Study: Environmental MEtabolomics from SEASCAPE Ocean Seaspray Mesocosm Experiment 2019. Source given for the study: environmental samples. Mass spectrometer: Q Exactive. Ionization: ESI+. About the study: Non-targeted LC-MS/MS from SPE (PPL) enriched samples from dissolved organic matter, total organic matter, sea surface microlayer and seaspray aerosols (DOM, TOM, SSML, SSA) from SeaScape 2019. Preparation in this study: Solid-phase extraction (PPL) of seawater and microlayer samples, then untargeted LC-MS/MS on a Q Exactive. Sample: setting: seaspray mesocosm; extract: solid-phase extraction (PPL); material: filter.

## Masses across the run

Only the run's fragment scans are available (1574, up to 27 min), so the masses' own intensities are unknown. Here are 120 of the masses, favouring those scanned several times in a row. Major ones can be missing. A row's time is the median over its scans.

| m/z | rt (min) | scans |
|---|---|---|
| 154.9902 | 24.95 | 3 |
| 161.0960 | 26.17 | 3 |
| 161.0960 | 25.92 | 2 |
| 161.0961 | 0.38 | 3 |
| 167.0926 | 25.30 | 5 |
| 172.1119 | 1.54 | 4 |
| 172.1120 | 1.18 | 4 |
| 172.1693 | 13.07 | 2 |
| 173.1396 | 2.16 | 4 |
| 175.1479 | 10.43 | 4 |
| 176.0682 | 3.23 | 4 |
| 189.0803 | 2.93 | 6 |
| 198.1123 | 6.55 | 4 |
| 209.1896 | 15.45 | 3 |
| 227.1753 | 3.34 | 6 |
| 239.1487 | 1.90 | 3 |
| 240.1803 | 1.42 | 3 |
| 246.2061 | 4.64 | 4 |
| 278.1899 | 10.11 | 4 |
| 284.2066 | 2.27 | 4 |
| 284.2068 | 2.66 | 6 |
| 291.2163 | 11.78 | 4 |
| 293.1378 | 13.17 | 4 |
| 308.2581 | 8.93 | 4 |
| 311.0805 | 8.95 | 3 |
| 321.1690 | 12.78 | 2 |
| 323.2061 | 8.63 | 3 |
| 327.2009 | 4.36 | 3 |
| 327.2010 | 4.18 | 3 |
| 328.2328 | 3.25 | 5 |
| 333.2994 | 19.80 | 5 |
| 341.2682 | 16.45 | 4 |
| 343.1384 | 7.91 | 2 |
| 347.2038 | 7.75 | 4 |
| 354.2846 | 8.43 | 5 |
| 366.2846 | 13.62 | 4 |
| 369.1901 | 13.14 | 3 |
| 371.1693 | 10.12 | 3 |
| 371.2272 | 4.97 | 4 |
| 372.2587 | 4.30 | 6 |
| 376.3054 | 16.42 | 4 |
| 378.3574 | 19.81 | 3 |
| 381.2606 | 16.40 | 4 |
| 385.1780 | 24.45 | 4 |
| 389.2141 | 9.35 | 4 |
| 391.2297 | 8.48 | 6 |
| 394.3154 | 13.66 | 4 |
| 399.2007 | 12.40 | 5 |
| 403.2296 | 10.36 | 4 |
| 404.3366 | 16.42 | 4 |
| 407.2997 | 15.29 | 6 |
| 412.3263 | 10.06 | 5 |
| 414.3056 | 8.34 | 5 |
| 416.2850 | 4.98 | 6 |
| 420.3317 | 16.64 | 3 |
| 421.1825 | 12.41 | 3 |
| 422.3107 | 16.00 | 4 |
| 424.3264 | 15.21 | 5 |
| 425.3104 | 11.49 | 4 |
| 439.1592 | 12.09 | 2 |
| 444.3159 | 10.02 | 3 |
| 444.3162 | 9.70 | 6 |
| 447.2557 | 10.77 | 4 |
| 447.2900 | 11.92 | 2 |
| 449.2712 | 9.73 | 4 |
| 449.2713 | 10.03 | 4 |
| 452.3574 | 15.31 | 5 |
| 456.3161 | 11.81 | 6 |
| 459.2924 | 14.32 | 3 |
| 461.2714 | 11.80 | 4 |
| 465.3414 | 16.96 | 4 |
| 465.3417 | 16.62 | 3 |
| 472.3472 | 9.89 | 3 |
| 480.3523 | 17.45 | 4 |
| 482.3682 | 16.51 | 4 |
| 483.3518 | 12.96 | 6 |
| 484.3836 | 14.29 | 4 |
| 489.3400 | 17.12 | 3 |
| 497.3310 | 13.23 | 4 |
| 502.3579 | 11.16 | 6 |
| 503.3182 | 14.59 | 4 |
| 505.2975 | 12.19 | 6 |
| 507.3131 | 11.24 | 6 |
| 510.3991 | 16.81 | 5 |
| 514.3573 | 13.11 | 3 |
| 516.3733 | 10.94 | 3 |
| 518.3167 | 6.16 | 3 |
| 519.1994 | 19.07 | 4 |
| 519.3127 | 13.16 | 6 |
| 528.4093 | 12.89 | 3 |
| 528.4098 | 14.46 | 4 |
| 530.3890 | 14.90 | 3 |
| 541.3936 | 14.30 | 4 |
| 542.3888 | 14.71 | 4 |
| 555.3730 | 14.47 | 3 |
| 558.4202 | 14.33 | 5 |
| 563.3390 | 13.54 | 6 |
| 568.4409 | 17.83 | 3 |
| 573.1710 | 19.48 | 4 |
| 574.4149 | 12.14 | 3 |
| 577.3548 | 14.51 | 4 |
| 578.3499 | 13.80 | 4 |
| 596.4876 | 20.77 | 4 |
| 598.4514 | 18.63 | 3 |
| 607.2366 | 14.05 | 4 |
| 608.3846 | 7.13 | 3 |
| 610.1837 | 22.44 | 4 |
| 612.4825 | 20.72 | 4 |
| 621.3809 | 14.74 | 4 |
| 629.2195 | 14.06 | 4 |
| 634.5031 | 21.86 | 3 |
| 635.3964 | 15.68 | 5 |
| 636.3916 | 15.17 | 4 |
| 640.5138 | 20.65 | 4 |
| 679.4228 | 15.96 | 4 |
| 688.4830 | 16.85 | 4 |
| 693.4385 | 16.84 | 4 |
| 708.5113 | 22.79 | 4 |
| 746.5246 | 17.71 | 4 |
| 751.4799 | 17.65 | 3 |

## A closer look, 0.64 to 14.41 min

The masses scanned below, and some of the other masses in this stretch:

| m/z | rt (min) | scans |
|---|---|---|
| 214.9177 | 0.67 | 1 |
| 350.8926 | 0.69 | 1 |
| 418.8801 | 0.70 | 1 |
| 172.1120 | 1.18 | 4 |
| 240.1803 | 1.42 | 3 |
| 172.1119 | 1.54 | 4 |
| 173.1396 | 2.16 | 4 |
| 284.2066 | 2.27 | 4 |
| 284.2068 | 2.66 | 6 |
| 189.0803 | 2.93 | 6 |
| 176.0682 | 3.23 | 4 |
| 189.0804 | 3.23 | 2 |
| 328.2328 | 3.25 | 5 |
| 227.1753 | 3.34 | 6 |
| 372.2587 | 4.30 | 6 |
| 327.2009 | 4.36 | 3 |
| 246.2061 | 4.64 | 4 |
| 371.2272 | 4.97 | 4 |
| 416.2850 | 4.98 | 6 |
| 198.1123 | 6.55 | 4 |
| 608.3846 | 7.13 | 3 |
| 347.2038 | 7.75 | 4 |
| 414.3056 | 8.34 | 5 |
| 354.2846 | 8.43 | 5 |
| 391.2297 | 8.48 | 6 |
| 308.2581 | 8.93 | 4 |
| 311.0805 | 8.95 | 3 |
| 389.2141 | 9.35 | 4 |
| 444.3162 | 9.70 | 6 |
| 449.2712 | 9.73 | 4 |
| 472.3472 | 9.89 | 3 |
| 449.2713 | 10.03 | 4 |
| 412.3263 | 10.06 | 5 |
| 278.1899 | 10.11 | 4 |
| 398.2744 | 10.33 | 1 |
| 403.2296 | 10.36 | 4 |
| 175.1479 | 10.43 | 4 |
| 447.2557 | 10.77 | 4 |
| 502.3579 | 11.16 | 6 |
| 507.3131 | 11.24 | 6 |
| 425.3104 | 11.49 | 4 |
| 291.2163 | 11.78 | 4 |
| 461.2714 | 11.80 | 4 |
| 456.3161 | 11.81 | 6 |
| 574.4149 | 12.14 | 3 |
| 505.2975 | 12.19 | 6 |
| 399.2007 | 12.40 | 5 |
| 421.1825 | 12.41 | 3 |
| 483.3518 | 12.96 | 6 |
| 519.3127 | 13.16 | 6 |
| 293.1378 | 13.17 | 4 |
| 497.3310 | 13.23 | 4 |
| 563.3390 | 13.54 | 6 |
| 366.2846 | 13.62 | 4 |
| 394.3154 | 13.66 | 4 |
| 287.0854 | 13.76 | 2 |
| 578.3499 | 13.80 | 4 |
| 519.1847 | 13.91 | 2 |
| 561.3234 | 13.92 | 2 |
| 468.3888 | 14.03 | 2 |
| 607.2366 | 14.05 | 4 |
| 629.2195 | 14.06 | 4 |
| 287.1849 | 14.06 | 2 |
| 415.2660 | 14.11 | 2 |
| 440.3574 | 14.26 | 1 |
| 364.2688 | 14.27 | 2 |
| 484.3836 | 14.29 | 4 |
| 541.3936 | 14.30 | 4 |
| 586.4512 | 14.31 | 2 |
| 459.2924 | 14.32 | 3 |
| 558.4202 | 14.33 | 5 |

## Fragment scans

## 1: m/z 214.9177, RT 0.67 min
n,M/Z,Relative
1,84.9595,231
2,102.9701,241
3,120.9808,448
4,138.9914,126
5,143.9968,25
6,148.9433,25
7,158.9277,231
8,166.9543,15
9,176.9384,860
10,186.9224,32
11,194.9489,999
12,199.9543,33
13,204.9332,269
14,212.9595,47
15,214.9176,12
Reads as inorganic or metal-containing ion. (p = 0.80)

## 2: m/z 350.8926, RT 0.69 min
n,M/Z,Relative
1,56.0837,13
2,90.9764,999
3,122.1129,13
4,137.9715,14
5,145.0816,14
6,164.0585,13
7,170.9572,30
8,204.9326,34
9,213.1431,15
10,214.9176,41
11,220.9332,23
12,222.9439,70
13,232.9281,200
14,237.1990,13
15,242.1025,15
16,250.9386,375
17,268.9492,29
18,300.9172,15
Reads as inorganic or metal-containing ion. (p = 0.80)

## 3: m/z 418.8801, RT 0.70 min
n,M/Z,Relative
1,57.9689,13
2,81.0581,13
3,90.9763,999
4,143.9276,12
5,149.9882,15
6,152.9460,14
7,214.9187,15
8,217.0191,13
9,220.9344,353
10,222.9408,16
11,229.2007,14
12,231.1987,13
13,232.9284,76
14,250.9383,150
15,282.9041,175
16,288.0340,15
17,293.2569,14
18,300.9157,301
Reads as inorganic or metal-containing ion. (p = 0.80)

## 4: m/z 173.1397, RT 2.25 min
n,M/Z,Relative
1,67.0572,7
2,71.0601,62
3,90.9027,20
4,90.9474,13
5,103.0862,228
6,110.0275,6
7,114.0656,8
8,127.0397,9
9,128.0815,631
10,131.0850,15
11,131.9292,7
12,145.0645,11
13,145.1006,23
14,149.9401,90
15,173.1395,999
Likely formula C7H16N4O ([M+H]+, ion C7H17N4O+). (p = 0.81).
Fragment ions: 71.0601: C3H7N2+; 103.0862: C4H11N2O+; 128.0815: C5H10N3O+; 173.1395: C7H17N4O+ (precursor)

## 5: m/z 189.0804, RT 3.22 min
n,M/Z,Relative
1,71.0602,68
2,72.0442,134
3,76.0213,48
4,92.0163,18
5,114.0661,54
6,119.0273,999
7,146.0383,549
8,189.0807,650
Likely formula C6H12N4OS ([M+H]+, ion C6H13N4OS+). (p = 0.78).
Fragment ions: 71.0602: C3H7N2+; 72.0442: C3H6NO+; 76.0213: C2H6NS+; 114.0661: C4H8N3O+; 119.0273: C3H7N2OS+; 146.0383: C4H8N3OS+; 189.0807: C6H13N4OS+ (precursor)
Possible structures for C6H12N4OS [M+H]+ (probability): 0.14 CN(C)c1nsc(OCCN)n1 (in silico); 0.86 something else

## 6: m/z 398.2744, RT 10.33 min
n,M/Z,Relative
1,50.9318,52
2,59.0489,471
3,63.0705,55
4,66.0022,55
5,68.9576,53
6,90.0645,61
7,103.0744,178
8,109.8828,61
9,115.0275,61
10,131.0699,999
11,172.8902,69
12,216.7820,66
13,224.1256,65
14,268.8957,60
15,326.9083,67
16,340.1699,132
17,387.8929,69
Likely formula C18H36O8 ([M+NH4]+, ion C18H40NO8+). (p = 0.92). Class: Organooxygen compounds. A better scan would help confirm this.
Fragment ions: 59.0489: C3H7O+; 103.0744: C5H11O2+; 131.0699: C6H11O3+
Possible structures for C18H36O8 [M+NH4]+ (probability): 0.18 CC(O)COC(C)COC(C)COC(C)COC(C)COC(C)C(=O)O (in silico); 0.03 CC(O)COC(C)COC(C)COC(C)C(=O)OC(C)COC(C)CO; 0.79 something else

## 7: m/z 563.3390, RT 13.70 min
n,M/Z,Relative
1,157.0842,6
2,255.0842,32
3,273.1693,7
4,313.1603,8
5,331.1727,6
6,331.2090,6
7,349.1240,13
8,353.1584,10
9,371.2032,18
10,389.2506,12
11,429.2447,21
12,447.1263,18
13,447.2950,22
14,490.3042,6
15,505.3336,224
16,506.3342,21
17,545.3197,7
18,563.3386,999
Likely formula C26H52O11 ([M+Na]+, ion C26H52NaO11+). (p = 0.78).
Fragment ions: 371.2032: C17H32NaO7+; 389.2506: C18H38NaO7+; 429.2447: C20H38NaO8+; 447.2950: C23H43O8+; 505.3336: C24H50NaO9+; 563.3386: C26H52NaO11+ (precursor)
Possible structures for C26H52O11 [M+Na]+ (probability): 0.09 CC(O)COC(C)COC(C)COC(C)COC(C)COC(C)COC(C)COC(C)COCC(=O)O (in silico); 0.06 CC(CO)OCC(C)OCC(C)OCC(C)OCC(C)OCC(C)OCC(C)OCC(C)OCC(=O)O (in silico); 0.85 something else

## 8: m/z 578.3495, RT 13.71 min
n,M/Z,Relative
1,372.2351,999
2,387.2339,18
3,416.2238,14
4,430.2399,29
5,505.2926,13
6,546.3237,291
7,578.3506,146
Mass differences fit CH4O to 546.3237. Candidate ion formulas, none certain: C32H52NO6S+, score 0.15. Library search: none.

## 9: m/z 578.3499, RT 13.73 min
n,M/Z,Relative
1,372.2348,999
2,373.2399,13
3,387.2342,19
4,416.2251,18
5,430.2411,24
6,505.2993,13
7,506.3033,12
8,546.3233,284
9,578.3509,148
Mass differences fit CH4O to 546.3233. Candidate ion formulas, none certain: C32H52NO6S+, score 0.19. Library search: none.

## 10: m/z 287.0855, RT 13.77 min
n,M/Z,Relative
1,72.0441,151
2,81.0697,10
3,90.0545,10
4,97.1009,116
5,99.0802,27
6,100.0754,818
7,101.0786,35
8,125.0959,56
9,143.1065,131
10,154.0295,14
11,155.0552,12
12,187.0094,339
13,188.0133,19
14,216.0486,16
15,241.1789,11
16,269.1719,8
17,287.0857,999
Small ions: 100.0754 C5H10NO+, 72.0441 C3H6NO+. Formula: undetermined. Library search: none.

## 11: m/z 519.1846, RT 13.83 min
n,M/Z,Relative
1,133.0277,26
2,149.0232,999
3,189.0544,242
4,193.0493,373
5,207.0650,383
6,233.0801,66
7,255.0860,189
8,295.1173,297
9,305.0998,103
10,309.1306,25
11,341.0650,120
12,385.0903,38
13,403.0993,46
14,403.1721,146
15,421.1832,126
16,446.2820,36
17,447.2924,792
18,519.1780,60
Ion formula probably C26H31O11+. (p = 0.57).
Fragment ions: 149.0232: C8H5O3+; 189.0544: C11H9O3+; 193.0493: C10H9O4+; 207.0650: C11H11O4+; 233.0801: C13H13O4+; 255.0860: C12H15O6+; 295.1173: C15H19O6+; 341.0650: C18H13O7+

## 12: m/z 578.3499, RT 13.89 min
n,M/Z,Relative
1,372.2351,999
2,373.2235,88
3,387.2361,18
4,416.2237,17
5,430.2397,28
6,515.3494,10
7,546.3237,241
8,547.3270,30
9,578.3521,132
Ion formula probably C26H53NNaO11+. This ion alone may not settle the call. (p = 0.72).
Fragment ions: 372.2351: C17H35NNaO6+; 546.3237: C25H49NNaO10+; 578.3521: C26H53NNaO11+ (precursor)

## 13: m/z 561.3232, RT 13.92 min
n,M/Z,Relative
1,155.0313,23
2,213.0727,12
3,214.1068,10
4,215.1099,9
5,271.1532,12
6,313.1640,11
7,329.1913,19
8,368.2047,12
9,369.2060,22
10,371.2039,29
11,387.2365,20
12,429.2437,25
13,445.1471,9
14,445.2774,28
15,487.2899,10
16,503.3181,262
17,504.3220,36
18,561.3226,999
Likely formula C26H50O11 ([M+Na]+, ion C26H50NaO11+). (p = 0.74).
Fragment ions: 155.0313: C5H8NaO4+; 213.0727: C8H14NaO5+; 271.1532: C14H23O5+; 371.2039: C17H32NaO7+; 387.2365: C20H35O7+; 429.2437: C20H38NaO8+; 503.3181: C24H48NaO9+; 561.3226: C26H50NaO11+ (precursor)

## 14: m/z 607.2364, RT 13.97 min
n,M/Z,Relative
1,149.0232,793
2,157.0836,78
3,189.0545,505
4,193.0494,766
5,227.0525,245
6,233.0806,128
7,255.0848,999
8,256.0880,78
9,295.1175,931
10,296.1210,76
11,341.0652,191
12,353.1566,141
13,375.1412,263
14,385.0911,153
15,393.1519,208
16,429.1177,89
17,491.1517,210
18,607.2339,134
Ion formula probably C28H40NaO13+. A better scan would help confirm this. (p = 0.70).
Fragment ions: 149.0232: C8H5O3+; 157.0836: C6H14NaO3+; 189.0545: C11H9O3+; 193.0494: C10H9O4+; 227.0525: C8H12NaO6+; 233.0806: C13H13O4+; 295.1175: C15H19O6+; 353.1566: C16H26NaO7+; 375.1412: C18H24NaO7+; 393.1519: C18H26NaO8+; 491.1517: C22H28NaO11+; 607.2339: C28H40NaO13+ (precursor)

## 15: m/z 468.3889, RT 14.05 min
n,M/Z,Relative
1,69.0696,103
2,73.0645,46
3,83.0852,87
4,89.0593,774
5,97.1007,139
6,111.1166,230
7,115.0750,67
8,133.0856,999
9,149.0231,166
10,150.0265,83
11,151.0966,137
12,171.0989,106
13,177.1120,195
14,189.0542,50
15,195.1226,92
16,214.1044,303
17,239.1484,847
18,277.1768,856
Likely formula C24H50O7 ([M+NH4]+, ion C24H54NO7+). (p = 0.84).
Fragment ions: 69.0696: C5H9+; 73.0645: C4H9O+; 83.0852: C6H11+; 97.1007: C7H13+; 111.1166: C8H15+; 115.0750: C6H11O2+; 151.0966: C6H15O4+; 195.1226: C8H19O5+; 239.1484: C10H23O6+
Possible structures for C24H50O7 [M+NH4]+ (probability): 0.08 OCCCCCCCCCCCCCCOCCOCCOCCOCCOCCO (in silico); 0.06 CCCCCCCCCCCCC(O)COCCOCCOCCOCCOCCO; 0.04 Hexaethylene glycol monododecyl ether, CCCCCCCCCCCCOCCOCCOCCOCCOCCOCCO; 0.82 something else

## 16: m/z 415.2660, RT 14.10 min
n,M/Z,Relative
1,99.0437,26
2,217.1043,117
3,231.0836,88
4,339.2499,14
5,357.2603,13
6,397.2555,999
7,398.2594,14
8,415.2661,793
Likely formula C20H40O7 ([M+Na]+, ion C20H40NaO7+). (p = 0.76).
Fragment ions: 217.1043: C8H18NaO5+; 231.0836: C8H16NaO6+; 397.2555: C20H38NaO6+; 415.2661: C20H40NaO7+ (precursor)

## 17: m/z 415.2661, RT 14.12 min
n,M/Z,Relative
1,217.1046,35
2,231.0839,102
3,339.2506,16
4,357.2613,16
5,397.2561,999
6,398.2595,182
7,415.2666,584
Likely formula C20H40O7 ([M+Na]+, ion C20H40NaO7+). (p = 0.99).
Fragment ions: 231.0839: C8H16NaO6+; 397.2561: C20H38NaO6+; 415.2666: C20H40NaO7+ (precursor)

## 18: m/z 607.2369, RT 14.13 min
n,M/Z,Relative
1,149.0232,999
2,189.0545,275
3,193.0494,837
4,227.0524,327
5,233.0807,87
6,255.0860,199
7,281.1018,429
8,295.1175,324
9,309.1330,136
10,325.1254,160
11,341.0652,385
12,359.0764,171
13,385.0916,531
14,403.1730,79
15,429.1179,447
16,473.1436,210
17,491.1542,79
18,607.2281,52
Ion formula probably C28H40NaO13+. A better scan would help confirm this. (p = 0.66).
Fragment ions: 149.0232: C8H5O3+; 189.0545: C11H9O3+; 193.0494: C10H9O4+; 227.0524: C8H12NaO6+; 233.0807: C13H13O4+; 255.0860: C12H15O6+; 281.1018: C14H17O6+; 295.1175: C15H19O6+; 309.1330: C16H21O6+; 325.1254: C14H22NaO7+; 403.1730: C20H28NaO7+; 607.2281: C28H40NaO13+ (precursor)

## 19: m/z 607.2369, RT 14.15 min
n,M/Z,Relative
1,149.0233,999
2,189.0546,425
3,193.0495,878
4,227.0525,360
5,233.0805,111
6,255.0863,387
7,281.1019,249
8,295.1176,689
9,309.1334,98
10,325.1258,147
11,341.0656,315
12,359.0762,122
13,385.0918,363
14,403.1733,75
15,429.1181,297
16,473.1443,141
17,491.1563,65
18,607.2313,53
Ion formula probably C28H40NaO13+. A better scan would help confirm this. (p = 0.66).
Fragment ions: 149.0233: C8H5O3+; 189.0546: C11H9O3+; 193.0495: C10H9O4+; 227.0525: C8H12NaO6+; 233.0805: C13H13O4+; 255.0863: C12H15O6+; 281.1019: C14H17O6+; 295.1176: C15H19O6+; 309.1334: C16H21O6+; 325.1258: C14H22NaO7+; 607.2313: C28H40NaO13+ (precursor)

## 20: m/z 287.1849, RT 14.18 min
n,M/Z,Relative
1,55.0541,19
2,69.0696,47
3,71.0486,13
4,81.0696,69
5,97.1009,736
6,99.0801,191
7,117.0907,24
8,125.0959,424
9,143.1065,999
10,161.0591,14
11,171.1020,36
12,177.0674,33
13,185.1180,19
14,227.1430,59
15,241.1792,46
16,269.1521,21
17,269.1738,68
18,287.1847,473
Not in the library, but it fragments like Gemcabene (CC(C)(CCCCOCCCCC(C)(C)C(=O)O)C(=O)O) offset by -16.0313 = -CH4. 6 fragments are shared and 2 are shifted. So [M+H]+ of C15H26O5. The formula is firmer than the structure.
Fragment ions: 55.0541: C4H7+; 69.0696: C5H9+; 71.0486: C4H7O+; 81.0696: C6H9+; 97.1009: C7H13+; 99.0801: C6H11O+; 125.0959: C8H13O+; 143.1065: C8H15O2+; 241.1792: C14H25O3+; 287.1847: C15H27O5+ (precursor)

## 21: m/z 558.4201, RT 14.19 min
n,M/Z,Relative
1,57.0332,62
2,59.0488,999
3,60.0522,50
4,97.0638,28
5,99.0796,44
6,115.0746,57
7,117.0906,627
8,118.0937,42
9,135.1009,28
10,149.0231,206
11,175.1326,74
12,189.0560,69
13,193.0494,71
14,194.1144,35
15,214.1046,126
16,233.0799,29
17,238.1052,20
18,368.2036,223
Likely PPG (9), CC(O)COC(C)COC(C)COC(C)COC(C)COC(C)COC(C)COC(C)COC(C)CO (C27H56O10, [M+NH4]+). (p = 0.84). Class: Organooxygen compounds.
Fragment ions: 57.0332: C3H5O+; 59.0488: C3H7O+; 99.0796: C6H11O+; 115.0746: C6H11O2+; 117.0906: C6H13O2+; 149.0231: C8H5O3+; 175.1326: C9H19O3+; 193.0494: C10H9O4+
Possible structures for C27H56O10 [M+NH4]+ (probability): 0.84 PPG (9), CC(O)COC(C)COC(C)COC(C)COC(C)COC(C)COC(C)COC(C)COC(C)CO; 0.16 something else

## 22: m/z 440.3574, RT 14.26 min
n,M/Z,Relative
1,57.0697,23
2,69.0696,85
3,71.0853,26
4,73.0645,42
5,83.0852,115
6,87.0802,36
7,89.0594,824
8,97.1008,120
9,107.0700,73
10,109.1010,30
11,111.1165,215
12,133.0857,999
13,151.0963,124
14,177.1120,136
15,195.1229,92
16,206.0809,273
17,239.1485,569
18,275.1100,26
Likely formula C22H46O7 ([M+NH4]+, ion C22H50NO7+). (p = 0.94).
Fragment ions: 69.0696: C5H9+; 73.0645: C4H9O+; 83.0852: C6H11+; 89.0594: C4H9O2+; 97.1008: C7H13+; 107.0700: C4H11O3+; 111.1165: C8H15+; 133.0857: C6H13O3+; 151.0963: C6H15O4+; 177.1120: C8H17O4+; 195.1229: C8H19O5+; 239.1485: C10H23O6+
Possible structures for C22H46O7 [M+NH4]+ (probability): 0.21 OCCCCCCCCCCCCOCCOCCOCCOCCOCCO; 0.05 CCCCCCCCCCC(O)COCCOCCOCCOCCOCCO; 0.74 something else

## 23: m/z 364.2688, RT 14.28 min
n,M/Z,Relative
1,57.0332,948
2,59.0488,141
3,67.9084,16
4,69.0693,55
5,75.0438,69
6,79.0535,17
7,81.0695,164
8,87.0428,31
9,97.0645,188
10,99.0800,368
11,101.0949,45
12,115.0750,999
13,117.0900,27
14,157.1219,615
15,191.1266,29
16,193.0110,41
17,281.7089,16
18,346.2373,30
Likely formula C18H34O6 ([M+NH4]+, ion C18H38NO6+). (p = 0.99).
Fragment ions: 57.0332: C3H5O+; 59.0488: C3H7O+; 69.0693: C5H9+; 75.0438: C3H7O2+; 81.0695: C6H9+; 97.0645: C6H9O+; 99.0800: C6H11O+; 101.0949: C6H13O+; 115.0750: C6H11O2+; 157.1219: C9H17O2+

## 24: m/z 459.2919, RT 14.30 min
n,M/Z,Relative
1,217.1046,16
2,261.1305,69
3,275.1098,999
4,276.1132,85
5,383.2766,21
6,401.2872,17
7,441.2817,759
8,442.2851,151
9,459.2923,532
Likely formula C22H44O8 ([M+Na]+, ion C22H44NaO8+). (p = 0.85).
Fragment ions: 261.1305: C10H22NaO6+; 275.1098: C10H20NaO7+; 441.2817: C22H42NaO7+; 459.2923: C22H44NaO8+ (precursor)

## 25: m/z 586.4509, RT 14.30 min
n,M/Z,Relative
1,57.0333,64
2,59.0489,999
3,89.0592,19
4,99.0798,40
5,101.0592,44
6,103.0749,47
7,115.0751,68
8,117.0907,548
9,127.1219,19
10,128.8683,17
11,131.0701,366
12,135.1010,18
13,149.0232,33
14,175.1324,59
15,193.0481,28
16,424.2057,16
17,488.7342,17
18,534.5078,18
Likely formula C29H60O10 ([M+NH4]+, ion C29H64NO10+). (p = 0.90). Class: Organooxygen compounds.
Fragment ions: 57.0333: C3H5O+; 59.0489: C3H7O+; 99.0798: C6H11O+; 101.0592: C5H9O2+; 103.0749: C5H11O2+; 115.0751: C6H11O2+; 117.0907: C6H13O2+; 131.0701: C6H11O3+; 175.1324: C9H19O3+
Possible structures for C29H60O10 [M+NH4]+ (probability): 0.45 CCOC(C)COC(C)COC(C)COC(C)COC(C)COC(C)COC(C)COC(C)COC(C)CO; 0.24 CCOCC(C)OCC(C)OCC(C)OCC(C)OCC(C)OCC(C)OCC(C)OCC(C)OCC(C)O; 0.31 something else

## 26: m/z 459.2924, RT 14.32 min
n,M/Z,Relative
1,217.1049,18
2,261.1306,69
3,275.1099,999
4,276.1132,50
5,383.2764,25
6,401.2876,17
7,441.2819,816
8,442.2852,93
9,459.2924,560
Likely formula C22H44O8 ([M+Na]+, ion C22H44NaO8+). (p = 0.85).
Fragment ions: 261.1306: C10H22NaO6+; 275.1099: C10H20NaO7+; 441.2819: C22H42NaO7+; 459.2924: C22H44NaO8+ (precursor)

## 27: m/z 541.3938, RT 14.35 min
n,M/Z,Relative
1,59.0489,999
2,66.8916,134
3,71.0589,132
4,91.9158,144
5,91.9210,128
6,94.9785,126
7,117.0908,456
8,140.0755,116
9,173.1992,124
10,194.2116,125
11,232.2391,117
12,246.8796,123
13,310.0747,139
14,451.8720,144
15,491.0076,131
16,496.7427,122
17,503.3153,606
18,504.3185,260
Appears at about the same time as scan 21, and together they fit one molecule, C27H56O10, as [M+NH4]+ there and [M+H]+ here. Likely PPG (9), CC(O)COC(C)COC(C)COC(C)COC(C)COC(C)COC(C)COC(C)COC(C)CO (C27H56O10, [M+H]+).

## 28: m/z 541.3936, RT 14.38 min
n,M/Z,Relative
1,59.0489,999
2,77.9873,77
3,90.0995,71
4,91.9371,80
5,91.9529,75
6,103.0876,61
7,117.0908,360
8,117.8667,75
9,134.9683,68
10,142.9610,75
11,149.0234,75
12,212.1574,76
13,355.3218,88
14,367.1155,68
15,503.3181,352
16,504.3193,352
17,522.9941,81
Appears at about the same time as scan 21, and together they fit one molecule, C27H56O10, as [M+NH4]+ there and [M+H]+ here. [M+H]+ of C27H56O10; best candidate, uncertain: PPG (9), CC(O)COC(C)COC(C)COC(C)COC(C)COC(C)COC(C)COC(C)COC(C)CO. (p = 0.57). Class: Organooxygen compounds. A better scan would help confirm this.
Fragment ions: 59.0489: C3H7O+; 117.0908: C6H13O2+; 149.0234: C8H5O3+
Possible structures for C27H56O10 [M+H]+ (probability): 0.57 PPG (9), CC(O)COC(C)COC(C)COC(C)COC(C)COC(C)COC(C)COC(C)COC(C)CO; 0.43 something else

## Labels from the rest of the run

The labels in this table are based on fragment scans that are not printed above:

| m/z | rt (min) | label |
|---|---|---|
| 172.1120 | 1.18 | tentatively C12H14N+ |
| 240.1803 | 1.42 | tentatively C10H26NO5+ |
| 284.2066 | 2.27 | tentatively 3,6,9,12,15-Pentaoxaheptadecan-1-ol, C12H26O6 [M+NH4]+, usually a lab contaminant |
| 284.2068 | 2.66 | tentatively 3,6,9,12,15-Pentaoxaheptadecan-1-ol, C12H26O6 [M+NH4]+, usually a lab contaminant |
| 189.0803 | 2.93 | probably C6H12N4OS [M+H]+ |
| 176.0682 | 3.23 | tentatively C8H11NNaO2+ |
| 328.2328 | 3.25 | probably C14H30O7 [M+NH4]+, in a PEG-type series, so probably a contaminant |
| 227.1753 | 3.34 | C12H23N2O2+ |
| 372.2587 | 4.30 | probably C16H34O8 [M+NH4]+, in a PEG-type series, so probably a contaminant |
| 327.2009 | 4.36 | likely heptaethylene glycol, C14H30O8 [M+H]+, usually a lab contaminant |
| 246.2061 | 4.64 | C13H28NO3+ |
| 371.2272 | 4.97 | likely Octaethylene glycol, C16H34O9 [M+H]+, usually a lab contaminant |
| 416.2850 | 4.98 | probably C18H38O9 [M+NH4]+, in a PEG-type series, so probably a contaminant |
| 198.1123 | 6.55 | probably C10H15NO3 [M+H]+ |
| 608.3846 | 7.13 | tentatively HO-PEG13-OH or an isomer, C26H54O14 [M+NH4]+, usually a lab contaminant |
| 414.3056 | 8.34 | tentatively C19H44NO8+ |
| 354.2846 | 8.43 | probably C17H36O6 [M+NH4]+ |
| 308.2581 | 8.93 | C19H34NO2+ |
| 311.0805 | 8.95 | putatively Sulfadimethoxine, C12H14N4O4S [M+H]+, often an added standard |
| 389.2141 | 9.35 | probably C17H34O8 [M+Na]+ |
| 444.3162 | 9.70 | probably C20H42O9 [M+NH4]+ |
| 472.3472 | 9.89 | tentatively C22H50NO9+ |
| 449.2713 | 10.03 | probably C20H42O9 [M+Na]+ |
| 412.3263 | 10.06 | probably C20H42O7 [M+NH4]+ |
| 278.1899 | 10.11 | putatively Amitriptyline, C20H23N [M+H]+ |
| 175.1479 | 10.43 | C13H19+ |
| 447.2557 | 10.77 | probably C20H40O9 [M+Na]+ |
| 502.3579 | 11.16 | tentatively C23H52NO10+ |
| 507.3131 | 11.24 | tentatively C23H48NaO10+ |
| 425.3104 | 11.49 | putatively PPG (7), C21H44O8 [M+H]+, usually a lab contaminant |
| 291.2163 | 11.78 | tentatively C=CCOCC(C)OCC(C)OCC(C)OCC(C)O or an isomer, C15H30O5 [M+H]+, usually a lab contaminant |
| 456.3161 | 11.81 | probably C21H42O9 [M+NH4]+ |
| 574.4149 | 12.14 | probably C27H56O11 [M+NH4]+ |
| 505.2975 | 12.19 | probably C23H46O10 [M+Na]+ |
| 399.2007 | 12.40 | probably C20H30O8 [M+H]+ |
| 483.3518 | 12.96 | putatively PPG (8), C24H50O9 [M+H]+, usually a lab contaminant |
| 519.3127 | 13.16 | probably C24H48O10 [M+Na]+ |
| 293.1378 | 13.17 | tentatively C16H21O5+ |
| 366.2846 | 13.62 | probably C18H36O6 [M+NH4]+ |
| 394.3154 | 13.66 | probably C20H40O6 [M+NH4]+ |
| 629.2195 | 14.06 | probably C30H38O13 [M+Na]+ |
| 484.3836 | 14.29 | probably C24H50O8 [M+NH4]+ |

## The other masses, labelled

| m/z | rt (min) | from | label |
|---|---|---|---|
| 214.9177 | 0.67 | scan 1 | probably an inorganic or metal-containing ion |
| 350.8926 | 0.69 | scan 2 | probably an inorganic or metal-containing ion |
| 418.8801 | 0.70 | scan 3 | probably an inorganic or metal-containing ion |
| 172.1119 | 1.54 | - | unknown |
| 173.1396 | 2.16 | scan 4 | probably C7H16N4O [M+H]+ |
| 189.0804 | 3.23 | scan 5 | probably C6H12N4OS [M+H]+ |
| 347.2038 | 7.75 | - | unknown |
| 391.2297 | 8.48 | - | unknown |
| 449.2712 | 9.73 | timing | probably [M+Na]+ of the molecule that gives 444.3162 (C20H42O9) |
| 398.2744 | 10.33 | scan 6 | probably C18H36O8 [M+NH4]+ |
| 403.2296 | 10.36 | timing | probably [M+Na]+ of the molecule that gives 398.2744 (C18H36O8) |
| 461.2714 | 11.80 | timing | probably [M+Na]+ of the molecule that gives 456.3161 (C21H42O9) |
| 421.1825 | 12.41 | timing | probably [M+Na]+ of the molecule that gives 399.2007 (C20H30O8) |
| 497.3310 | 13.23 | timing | probably [M+H]+ of the molecule that gives 519.3127 (C24H48O10) |
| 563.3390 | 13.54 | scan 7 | probably C26H52O11 [M+Na]+ |
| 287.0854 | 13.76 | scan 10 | unknown |
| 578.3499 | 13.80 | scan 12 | tentatively C26H53NNaO11+ |
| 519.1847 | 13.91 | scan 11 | tentatively C26H31O11+ |
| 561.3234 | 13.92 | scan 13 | probably C26H50O11 [M+Na]+ |
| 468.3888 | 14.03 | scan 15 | probably C24H50O7 [M+NH4]+ |
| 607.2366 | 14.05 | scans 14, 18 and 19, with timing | tentatively C28H40NaO13+, though it may just be [M+H]+ of the molecule that gives 629.2195 (C30H38O13) |
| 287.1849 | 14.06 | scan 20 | probably C15H26O5 [M+H]+ |
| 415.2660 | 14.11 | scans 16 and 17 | probably C20H40O7 [M+Na]+, in a PEG-type series, so probably a contaminant |
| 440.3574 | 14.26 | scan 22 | probably C22H46O7 [M+NH4]+ |
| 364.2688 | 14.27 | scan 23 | probably C18H34O6 [M+NH4]+ |
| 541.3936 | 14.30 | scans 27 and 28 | likely PPG (9), C27H56O10 [M+H]+, usually a lab contaminant |
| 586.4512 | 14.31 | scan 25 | probably C29H60O10 [M+NH4]+ |
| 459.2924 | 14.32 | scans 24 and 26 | probably C22H44O8 [M+Na]+, in a PEG-type series, so probably a contaminant |
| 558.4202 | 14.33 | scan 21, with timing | probably [M+NH4]+ of the molecule that gives 541.3936 (likely PPG (9)), usually a lab contaminant |

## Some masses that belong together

- At 9.70 min, 2 masses probably come from one molecule, C20H42O9: 444.3162 [M+NH4]+ and 449.2712 [M+Na]+.
- At 10.33 min, 2 masses probably come from one molecule, C18H36O8: 398.2744 [M+NH4]+ and 403.2296 [M+Na]+.
- At 11.81 min, 2 masses probably come from one molecule, C21H42O9: 456.3161 [M+NH4]+ and 461.2714 [M+Na]+.
- At 12.40 min, 2 masses probably come from one molecule, C20H30O8: 399.2007 [M+H]+ and 421.1825 [M+Na]+.
- At 13.16 min, 2 masses probably come from one molecule, C24H48O10: 519.3127 [M+Na]+ and 497.3310 [M+H]+.
- At 14.30 min, 2 masses probably come from one molecule, likely PPG (9) (C27H56O10), usually a lab contaminant: 541.3936 [M+H]+ and 558.4202 [M+NH4]+.